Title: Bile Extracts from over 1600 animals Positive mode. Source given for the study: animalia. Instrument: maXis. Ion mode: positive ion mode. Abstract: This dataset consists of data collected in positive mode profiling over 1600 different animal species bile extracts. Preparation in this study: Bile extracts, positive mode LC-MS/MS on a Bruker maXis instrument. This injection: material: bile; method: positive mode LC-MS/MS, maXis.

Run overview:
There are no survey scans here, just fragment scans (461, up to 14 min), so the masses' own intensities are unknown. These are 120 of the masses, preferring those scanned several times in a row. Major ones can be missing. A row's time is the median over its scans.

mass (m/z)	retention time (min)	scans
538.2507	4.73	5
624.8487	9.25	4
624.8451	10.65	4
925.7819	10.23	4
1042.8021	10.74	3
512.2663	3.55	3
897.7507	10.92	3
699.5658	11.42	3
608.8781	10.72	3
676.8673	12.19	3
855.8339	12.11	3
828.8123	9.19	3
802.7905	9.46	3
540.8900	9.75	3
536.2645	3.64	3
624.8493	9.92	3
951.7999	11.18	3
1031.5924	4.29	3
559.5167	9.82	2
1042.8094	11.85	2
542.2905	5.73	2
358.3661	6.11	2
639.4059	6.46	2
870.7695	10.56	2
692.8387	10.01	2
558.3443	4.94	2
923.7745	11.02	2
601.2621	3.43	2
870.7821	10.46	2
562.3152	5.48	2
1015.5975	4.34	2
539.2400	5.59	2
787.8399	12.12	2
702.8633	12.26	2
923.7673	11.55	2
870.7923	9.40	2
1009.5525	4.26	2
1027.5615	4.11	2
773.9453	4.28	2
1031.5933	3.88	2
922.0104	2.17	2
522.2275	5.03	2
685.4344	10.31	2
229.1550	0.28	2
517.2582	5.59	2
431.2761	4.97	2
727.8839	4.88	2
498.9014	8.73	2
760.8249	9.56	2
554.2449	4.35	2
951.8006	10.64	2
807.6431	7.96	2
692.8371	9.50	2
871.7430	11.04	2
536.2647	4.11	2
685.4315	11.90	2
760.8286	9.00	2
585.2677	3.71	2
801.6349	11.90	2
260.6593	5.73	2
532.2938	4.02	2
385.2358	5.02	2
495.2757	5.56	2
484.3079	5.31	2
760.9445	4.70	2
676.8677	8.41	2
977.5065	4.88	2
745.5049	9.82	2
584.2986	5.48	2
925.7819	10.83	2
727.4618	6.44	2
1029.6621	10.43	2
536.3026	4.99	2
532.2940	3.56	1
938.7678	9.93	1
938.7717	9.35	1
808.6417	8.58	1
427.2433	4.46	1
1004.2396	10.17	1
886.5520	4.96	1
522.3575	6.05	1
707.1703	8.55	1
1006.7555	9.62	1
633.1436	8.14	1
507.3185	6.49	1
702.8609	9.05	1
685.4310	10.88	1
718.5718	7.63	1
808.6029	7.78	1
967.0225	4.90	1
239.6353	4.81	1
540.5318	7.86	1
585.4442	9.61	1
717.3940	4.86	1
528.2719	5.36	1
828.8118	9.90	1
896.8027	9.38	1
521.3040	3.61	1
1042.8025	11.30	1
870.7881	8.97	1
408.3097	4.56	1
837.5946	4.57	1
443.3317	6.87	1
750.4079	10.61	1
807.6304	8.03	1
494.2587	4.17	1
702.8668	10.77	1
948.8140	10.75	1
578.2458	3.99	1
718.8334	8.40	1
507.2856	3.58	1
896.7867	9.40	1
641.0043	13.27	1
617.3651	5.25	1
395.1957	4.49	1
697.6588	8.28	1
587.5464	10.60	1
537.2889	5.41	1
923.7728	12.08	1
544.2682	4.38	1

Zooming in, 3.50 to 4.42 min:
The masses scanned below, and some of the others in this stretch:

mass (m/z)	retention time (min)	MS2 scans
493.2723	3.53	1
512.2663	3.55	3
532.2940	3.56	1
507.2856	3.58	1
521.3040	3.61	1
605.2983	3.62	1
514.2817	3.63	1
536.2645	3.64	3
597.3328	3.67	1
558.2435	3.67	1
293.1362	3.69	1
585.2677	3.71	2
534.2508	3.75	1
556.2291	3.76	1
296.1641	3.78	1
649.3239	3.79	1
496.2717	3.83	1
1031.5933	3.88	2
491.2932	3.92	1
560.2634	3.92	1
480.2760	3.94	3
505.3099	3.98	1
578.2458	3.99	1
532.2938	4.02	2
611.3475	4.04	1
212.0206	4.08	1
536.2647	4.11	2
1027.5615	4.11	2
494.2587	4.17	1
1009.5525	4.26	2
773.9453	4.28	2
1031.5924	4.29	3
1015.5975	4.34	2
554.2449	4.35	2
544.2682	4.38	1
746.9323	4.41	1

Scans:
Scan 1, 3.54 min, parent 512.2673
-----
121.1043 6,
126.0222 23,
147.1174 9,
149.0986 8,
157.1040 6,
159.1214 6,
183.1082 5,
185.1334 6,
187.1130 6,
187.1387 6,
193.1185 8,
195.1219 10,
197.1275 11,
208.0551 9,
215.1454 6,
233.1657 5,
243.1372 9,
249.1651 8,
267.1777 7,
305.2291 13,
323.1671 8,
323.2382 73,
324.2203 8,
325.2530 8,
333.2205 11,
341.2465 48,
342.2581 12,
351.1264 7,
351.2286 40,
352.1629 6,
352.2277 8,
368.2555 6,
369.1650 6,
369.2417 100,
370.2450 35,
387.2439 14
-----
C26H42NO7S+; most likely C26H41NO7S as [M+H]+. No structure assigned. Confidence 0.91. Class: Steroids and steroid derivatives.
Peaks:
126.0222: C2H8NO3S+
147.1174: C11H15+
149.0986: C7H17OS+
157.1040: C9H17S+
159.1214: C9H19S+
185.1334: C14H17+
187.1130: C13H15O+
195.1219: C8H19O5+
215.1454: C12H23OS+
243.1372: C16H19O2+
323.1671: C18H27O3S+
324.2203: C15H34NO4S+
333.2205: C24H29O+
341.2465: C23H33O2+
351.1264: C18H23O5S+
351.2286: C24H31O2+
369.2417: C24H33O3+

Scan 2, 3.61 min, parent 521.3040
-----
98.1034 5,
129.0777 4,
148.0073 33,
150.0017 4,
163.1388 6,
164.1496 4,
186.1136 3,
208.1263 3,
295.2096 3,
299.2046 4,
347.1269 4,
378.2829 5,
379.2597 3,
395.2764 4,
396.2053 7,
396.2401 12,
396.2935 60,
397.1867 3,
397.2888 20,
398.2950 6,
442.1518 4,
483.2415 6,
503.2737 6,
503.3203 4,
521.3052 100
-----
Candidate ion formulas, none certain: C28H45N2O5S+ 0.10. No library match.

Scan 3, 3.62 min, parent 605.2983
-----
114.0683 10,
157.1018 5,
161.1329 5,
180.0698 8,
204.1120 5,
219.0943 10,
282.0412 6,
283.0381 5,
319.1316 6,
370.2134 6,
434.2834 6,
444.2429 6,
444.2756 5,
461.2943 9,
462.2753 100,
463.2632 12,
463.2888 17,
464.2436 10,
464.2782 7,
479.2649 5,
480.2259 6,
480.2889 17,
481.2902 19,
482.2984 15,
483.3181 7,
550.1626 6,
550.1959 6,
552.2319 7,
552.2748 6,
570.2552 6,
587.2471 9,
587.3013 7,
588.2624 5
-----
By mass alone: 161.1329 C12H17+, 157.1018 C12H13+. No confident formula. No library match.

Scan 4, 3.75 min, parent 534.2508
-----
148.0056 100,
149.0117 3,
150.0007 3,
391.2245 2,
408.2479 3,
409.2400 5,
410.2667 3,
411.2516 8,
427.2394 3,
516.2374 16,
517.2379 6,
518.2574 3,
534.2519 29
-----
C26H41NNaO7S+; most likely C26H41NO7S as [M+Na]+. No structure assigned. Confidence 0.92. Class: Steroids and steroid derivatives.
Peaks:
148.0056: C4H6NO3S+
516.2374: C26H39NNaO6S+ (loss of H2O)
534.2519: C26H41NNaO7S+ precursor

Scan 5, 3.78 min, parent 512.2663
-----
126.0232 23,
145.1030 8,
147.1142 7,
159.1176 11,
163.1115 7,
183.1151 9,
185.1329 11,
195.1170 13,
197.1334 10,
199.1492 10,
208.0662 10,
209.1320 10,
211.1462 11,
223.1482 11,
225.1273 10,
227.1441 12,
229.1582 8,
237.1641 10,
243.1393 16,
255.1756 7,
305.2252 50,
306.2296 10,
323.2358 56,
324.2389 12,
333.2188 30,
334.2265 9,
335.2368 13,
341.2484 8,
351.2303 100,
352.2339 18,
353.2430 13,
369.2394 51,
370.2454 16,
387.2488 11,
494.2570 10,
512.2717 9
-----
Level 3: related to the [M+H]+ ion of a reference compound, CC(CCC(=O)NCCS(=O)(=O)O)C1CCC2C3C(=O)CC4CC(=O)CCC4(C)C3CC(=O)C12C, with +H2 (+2.0157 Da). (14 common, 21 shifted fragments) That gives C26H41NO7S ([M+H]+). Likely change: two more hydrogens (a reduced form). The link is tentative.
Peaks:
145.1030: C8H17S+
159.1176: C12H15+
183.1151: C14H15+
185.1329: C14H17+
195.1170: C15H15+
197.1334: C15H17+
199.1492: C15H19+
209.1320: C16H17+
211.1462: C16H19+
223.1482: C17H19+
225.1273: C16H17O+
229.1582: C16H21O+
237.1641: C18H21+
305.2252: C23H29+
323.2358: C23H31O+
333.2188: C24H29O+
351.2303: C24H31O2+
369.2394: C24H33O3+
387.2488: C24H35O4+
494.2570: C26H40NO6S+ (loss of H2O)
512.2717: C26H42NO7S+ precursor

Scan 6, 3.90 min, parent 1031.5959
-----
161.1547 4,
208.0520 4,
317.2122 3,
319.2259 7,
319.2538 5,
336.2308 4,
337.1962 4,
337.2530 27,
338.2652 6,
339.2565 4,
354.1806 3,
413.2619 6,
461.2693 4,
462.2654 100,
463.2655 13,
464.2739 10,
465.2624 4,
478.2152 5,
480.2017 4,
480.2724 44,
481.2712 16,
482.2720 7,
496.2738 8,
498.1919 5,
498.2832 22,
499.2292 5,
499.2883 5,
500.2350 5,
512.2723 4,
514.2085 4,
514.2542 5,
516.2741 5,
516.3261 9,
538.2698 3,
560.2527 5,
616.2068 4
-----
The ion is C52H91N2O14S2+. Confidence 1.00. Class: Steroids and steroid derivatives.
Peaks:
336.2308: C23H30NO+

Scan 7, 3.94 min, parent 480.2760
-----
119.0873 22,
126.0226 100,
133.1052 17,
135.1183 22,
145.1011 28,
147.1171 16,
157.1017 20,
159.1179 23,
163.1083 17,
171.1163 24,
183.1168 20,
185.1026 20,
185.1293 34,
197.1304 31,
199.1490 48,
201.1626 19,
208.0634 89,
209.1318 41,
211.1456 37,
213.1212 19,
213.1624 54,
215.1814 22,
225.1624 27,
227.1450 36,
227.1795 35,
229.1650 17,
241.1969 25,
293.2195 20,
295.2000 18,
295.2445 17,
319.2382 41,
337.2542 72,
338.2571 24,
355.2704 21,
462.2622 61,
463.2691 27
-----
The ion is C26H42NO5S+. Confidence 0.98. Class: Steroids and steroid derivatives.
Peaks:
119.0873: C6H15S+
126.0226: C2H8NO3S+
133.1052: C7H17S+
145.1011: C11H13+
147.1171: C11H15+
157.1017: C12H13+
159.1179: C12H15+
171.1163: C13H15+
183.1168: C14H15+
197.1304: C15H17+
199.1490: C15H19+
201.1626: C15H21+
208.0634: C7H14NO4S+
209.1318: C16H17+
213.1624: C16H21+
215.1814: C13H27S+
225.1624: C17H21+
227.1450: C13H23OS+
227.1795: C17H23+
295.2445: C19H35S+

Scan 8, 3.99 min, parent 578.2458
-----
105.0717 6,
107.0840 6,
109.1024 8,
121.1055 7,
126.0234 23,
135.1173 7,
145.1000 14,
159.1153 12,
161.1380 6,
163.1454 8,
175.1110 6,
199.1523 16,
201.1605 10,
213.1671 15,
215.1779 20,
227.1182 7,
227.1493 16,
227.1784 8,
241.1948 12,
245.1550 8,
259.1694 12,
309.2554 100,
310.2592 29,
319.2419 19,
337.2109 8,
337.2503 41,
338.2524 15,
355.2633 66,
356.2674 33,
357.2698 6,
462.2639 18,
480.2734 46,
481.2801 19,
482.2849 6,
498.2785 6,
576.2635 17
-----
C26H44NO9S2+; most likely C26H43NO9S2 as [M+H]+. No structure assigned. Confidence 0.88. Class: Steroids and steroid derivatives.
Peaks:
105.0717: C5H13S+
107.0840: C8H11+
109.1024: C8H13+
135.1173: C10H15+
145.1000: C11H13+
159.1153: C12H15+
175.1110: C12H15O+
199.1523: C12H23S+
213.1671: C13H25S+
215.1779: C16H23+
227.1784: C17H23+
241.1948: C18H25+
259.1694: C17H23O2+
309.2554: C23H33+
337.2503: C24H33O+
481.2801: C26H41O8+ (loss of H3NOS2)
Candidates for C26H43NO9S2 [M+H]+, with the chance of each:
CC(CCC(=O)NCCS(=O)(=O)O)C1CCC2C3CCC4CC(OS(=O)(=O)O)CCC4(C)C3CC(=O)C12C (in silico) (0.15)
something else (0.85)

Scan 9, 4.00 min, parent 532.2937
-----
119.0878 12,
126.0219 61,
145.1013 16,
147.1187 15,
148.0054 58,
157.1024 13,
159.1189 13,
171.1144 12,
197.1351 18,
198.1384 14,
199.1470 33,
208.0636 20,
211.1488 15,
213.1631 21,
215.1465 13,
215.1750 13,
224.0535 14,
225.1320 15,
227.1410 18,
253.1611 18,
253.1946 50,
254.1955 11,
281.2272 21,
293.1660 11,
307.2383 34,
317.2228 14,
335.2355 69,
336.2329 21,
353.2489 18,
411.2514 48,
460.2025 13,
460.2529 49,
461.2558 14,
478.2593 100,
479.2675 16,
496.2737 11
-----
Ion formula probably C26H46NO8S+. Confidence 0.57.
Peaks:
119.0878: C6H15S+
126.0219: C2H8NO3S+
145.1013: C11H13+
147.1187: C8H19S+
148.0054: C4H6NO3S+
157.1024: C12H13+
159.1189: C9H19S+
197.1351: C12H21S+
199.1470: C15H19+
208.0636: C7H14NO4S+
211.1488: C16H19+
213.1631: C16H21+
215.1465: C12H23OS+
227.1410: C16H19O+
253.1611: C15H25OS+
253.1946: C19H25+
335.2355: C24H31O+
460.2025: C21H34NO8S+ (loss of C5H12)
460.2529: C26H38NO4S+
478.2593: C26H40NO5S+ (loss of 3 H2O)
479.2675: C23H43O8S+ (loss of C3H3N)
496.2737: C26H42NO6S+ (loss of 2 H2O)

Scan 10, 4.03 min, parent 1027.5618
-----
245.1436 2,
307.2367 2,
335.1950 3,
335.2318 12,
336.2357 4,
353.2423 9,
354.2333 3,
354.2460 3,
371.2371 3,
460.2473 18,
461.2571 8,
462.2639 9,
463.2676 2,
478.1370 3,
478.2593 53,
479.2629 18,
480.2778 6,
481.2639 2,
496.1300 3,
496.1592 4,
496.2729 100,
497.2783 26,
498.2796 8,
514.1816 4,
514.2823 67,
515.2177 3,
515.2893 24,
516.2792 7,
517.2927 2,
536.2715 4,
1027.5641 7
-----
The ion is C52H87N2O14S2+. Confidence 0.99. Class: Steroids and steroid derivatives.
Peaks:
335.2318: C19H31N2O3+
353.2423: C19H33N2O4+
1027.5641: C52H87N2O14S2+ precursor

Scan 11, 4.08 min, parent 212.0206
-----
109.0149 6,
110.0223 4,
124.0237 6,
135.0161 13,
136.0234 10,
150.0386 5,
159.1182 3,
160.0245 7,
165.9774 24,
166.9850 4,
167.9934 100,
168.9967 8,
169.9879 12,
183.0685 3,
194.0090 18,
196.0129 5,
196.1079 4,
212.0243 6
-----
Likely 2-(1,3-benzothiazol-2-ylsulfanyl)ethanol, OCCSc1nc2ccccc2s1 (C9H9NOS2, [M+H]+). Confidence 0.72. Class: Benzothiazoles.
Peaks:
165.9774: C7H4NS2+ (loss of C2H6O)
167.9934: C7H6NS2+ (loss of C2H4O)
194.0090: C9H8NS2+ (loss of H2O)
Candidates for C9H9NOS2 [M+H]+, with the chance of each:
2-(1,3-benzothiazol-2-ylsulfanyl)ethanol, OCCSc1nc2ccccc2s1 (0.72)
1-(1,3-benzothiazol-2-ylsulfanyl)ethanol, CC(O)Sc1nc2ccccc2s1 (0.03)
2-(2,1-benzothiazol-3-ylsulfanyl)ethanol, OCCSc1snc2ccccc12 (0.03)
something else (0.22)

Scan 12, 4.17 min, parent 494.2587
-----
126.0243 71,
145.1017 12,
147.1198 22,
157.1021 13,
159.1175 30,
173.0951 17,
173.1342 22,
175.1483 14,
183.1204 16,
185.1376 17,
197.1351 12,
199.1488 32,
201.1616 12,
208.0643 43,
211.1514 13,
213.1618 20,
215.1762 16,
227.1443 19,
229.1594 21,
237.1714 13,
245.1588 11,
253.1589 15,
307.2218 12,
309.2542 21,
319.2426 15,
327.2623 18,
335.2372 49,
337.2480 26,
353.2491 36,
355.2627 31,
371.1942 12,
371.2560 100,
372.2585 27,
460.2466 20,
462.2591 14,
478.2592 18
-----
By mass alone: 159.1175 C12H15+, 157.1021 C12H13+, 145.1017 C11H13+. No confident formula. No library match.

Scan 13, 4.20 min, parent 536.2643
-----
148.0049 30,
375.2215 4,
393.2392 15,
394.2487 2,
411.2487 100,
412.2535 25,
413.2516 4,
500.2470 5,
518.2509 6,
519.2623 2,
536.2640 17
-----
C26H43NO7S, [M+Na]+, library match (level 2). SMILES CC(CCC(=O)NCCS(=O)(=O)O)C1CCC2C3C(O)CC4CC(=O)CCC4(C)C3CC(O)C12C.
Peaks:
411.2487: C24H36NaO4+
518.2509: C26H41NNaO6S+ (loss of H2O)
536.2640: C26H43NNaO7S+ precursor

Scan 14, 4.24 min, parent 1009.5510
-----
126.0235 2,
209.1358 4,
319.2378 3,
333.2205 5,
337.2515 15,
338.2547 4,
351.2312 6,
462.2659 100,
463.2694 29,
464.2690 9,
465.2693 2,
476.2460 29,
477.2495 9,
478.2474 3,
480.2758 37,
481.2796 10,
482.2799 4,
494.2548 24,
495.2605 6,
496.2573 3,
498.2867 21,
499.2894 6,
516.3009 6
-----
Ion formula probably C52H85N2O13S2+. Another ion of the same compound would help confirm this. Confidence 0.84.
Peaks:
209.1358: C13H21S+

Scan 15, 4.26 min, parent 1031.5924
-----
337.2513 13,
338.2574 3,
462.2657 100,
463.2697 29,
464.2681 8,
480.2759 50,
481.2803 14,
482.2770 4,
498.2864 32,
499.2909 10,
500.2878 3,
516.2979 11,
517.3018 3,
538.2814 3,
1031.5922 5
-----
The ion is C52H91N2O14S2+. Confidence 1.00. Class: Steroids and steroid derivatives.

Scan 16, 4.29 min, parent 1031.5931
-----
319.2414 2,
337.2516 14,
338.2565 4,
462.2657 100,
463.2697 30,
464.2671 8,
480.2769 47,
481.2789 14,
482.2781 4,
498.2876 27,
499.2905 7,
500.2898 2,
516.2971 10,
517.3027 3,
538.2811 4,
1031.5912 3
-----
The ion is C52H91N2O14S2+. Confidence 1.00. Class: Steroids and steroid derivatives.

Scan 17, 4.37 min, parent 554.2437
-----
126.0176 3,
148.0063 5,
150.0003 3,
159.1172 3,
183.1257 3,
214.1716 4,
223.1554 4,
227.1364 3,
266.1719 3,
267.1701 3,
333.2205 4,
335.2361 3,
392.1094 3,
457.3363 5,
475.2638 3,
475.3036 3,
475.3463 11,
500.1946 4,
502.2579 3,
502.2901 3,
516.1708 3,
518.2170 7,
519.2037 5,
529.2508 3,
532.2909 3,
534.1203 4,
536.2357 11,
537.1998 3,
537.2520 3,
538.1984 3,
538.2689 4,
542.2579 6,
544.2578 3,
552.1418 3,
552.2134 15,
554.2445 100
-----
Ion formula probably C29H36N3O8+. A better scan would help confirm this.

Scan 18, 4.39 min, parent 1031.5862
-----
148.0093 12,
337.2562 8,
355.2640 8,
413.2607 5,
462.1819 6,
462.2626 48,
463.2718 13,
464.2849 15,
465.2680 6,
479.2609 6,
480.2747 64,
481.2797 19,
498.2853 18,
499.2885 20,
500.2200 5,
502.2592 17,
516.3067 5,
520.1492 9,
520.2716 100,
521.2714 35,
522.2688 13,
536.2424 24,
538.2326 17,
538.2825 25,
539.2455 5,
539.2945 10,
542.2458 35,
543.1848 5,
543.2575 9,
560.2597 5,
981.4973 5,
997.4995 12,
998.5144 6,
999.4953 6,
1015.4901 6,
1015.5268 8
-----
Ion formula probably C52H91N2O14S2+. Some main peaks are unassigned, so the spectrum may be mixed.

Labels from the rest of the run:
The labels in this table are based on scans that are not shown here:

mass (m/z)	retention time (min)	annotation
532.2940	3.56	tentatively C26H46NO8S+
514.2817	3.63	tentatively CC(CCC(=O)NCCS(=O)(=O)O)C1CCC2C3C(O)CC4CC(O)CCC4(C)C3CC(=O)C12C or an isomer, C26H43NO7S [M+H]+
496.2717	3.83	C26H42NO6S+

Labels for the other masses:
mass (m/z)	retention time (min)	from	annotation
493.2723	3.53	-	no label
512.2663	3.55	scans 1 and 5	probably C26H41NO7S [M+H]+
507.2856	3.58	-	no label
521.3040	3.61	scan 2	no label
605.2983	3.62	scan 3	no label
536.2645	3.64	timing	probably [M+Na]+ of the molecule that gives 514.2817 (C26H43NO7S)
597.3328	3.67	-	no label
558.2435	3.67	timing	probably [M+2Na-H]+ of the molecule that gives 514.2817 (C26H43NO7S)
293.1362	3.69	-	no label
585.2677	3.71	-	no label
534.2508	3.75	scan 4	probably C26H41NO7S [M+Na]+
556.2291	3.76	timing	probably [M+2Na-H]+ of the molecule that gives 534.2508 (C26H41NO7S)
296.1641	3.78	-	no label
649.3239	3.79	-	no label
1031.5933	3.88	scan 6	C52H91N2O14S2+
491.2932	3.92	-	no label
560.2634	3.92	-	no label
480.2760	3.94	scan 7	C26H42NO5S+
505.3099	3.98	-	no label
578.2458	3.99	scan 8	probably C26H43NO9S2 [M+H]+
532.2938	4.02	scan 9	tentatively C26H46NO8S+
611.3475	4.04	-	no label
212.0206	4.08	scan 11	likely 2-(1,3-benzothiazol-2-ylsulfanyl)ethanol, C9H9NOS2 [M+H]+, usually a lab contaminant
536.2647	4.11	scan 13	putatively CC(CCC(=O)NCCS(=O)(=O)O)C1CCC2C3C(O)CC4CC(=O)CCC4(C)C3CC(O)C12C, C26H43NO7S [M+Na]+
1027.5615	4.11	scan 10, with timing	probably [2M+H]+ of the molecule that gives 536.2647 (C26H43NO7S)
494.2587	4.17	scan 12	no label
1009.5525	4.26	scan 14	tentatively C52H85N2O13S2+
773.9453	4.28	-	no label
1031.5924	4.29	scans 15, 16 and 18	C52H91N2O14S2+
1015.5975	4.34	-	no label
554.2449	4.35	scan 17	tentatively C29H36N3O8+
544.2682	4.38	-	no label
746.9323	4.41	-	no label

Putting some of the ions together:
- At 3.63 min, 3 masses probably come from one molecule, tentatively CC(CCC(=O)NCCS(=O)(=O)O)C1CCC2C3C(O)CC4CC(O)CCC4(C)C3CC(=O)C12C or an isomer (C26H43NO7S): 514.2817 [M+H]+, 536.2645 [M+Na]+ and 558.2435 [M+2Na-H]+.
- At 3.75 min, 2 masses probably come from one molecule, C26H41NO7S: 534.2508 [M+Na]+ and 556.2291 [M+2Na-H]+.
- At 4.11 min, 2 masses probably come from one molecule, putatively CC(CCC(=O)NCCS(=O)(=O)O)C1CCC2C3C(O)CC4CC(=O)CCC4(C)C3CC(O)C12C (C26H43NO7S): 536.2647 [M+Na]+ and 1027.5615 [2M+H]+.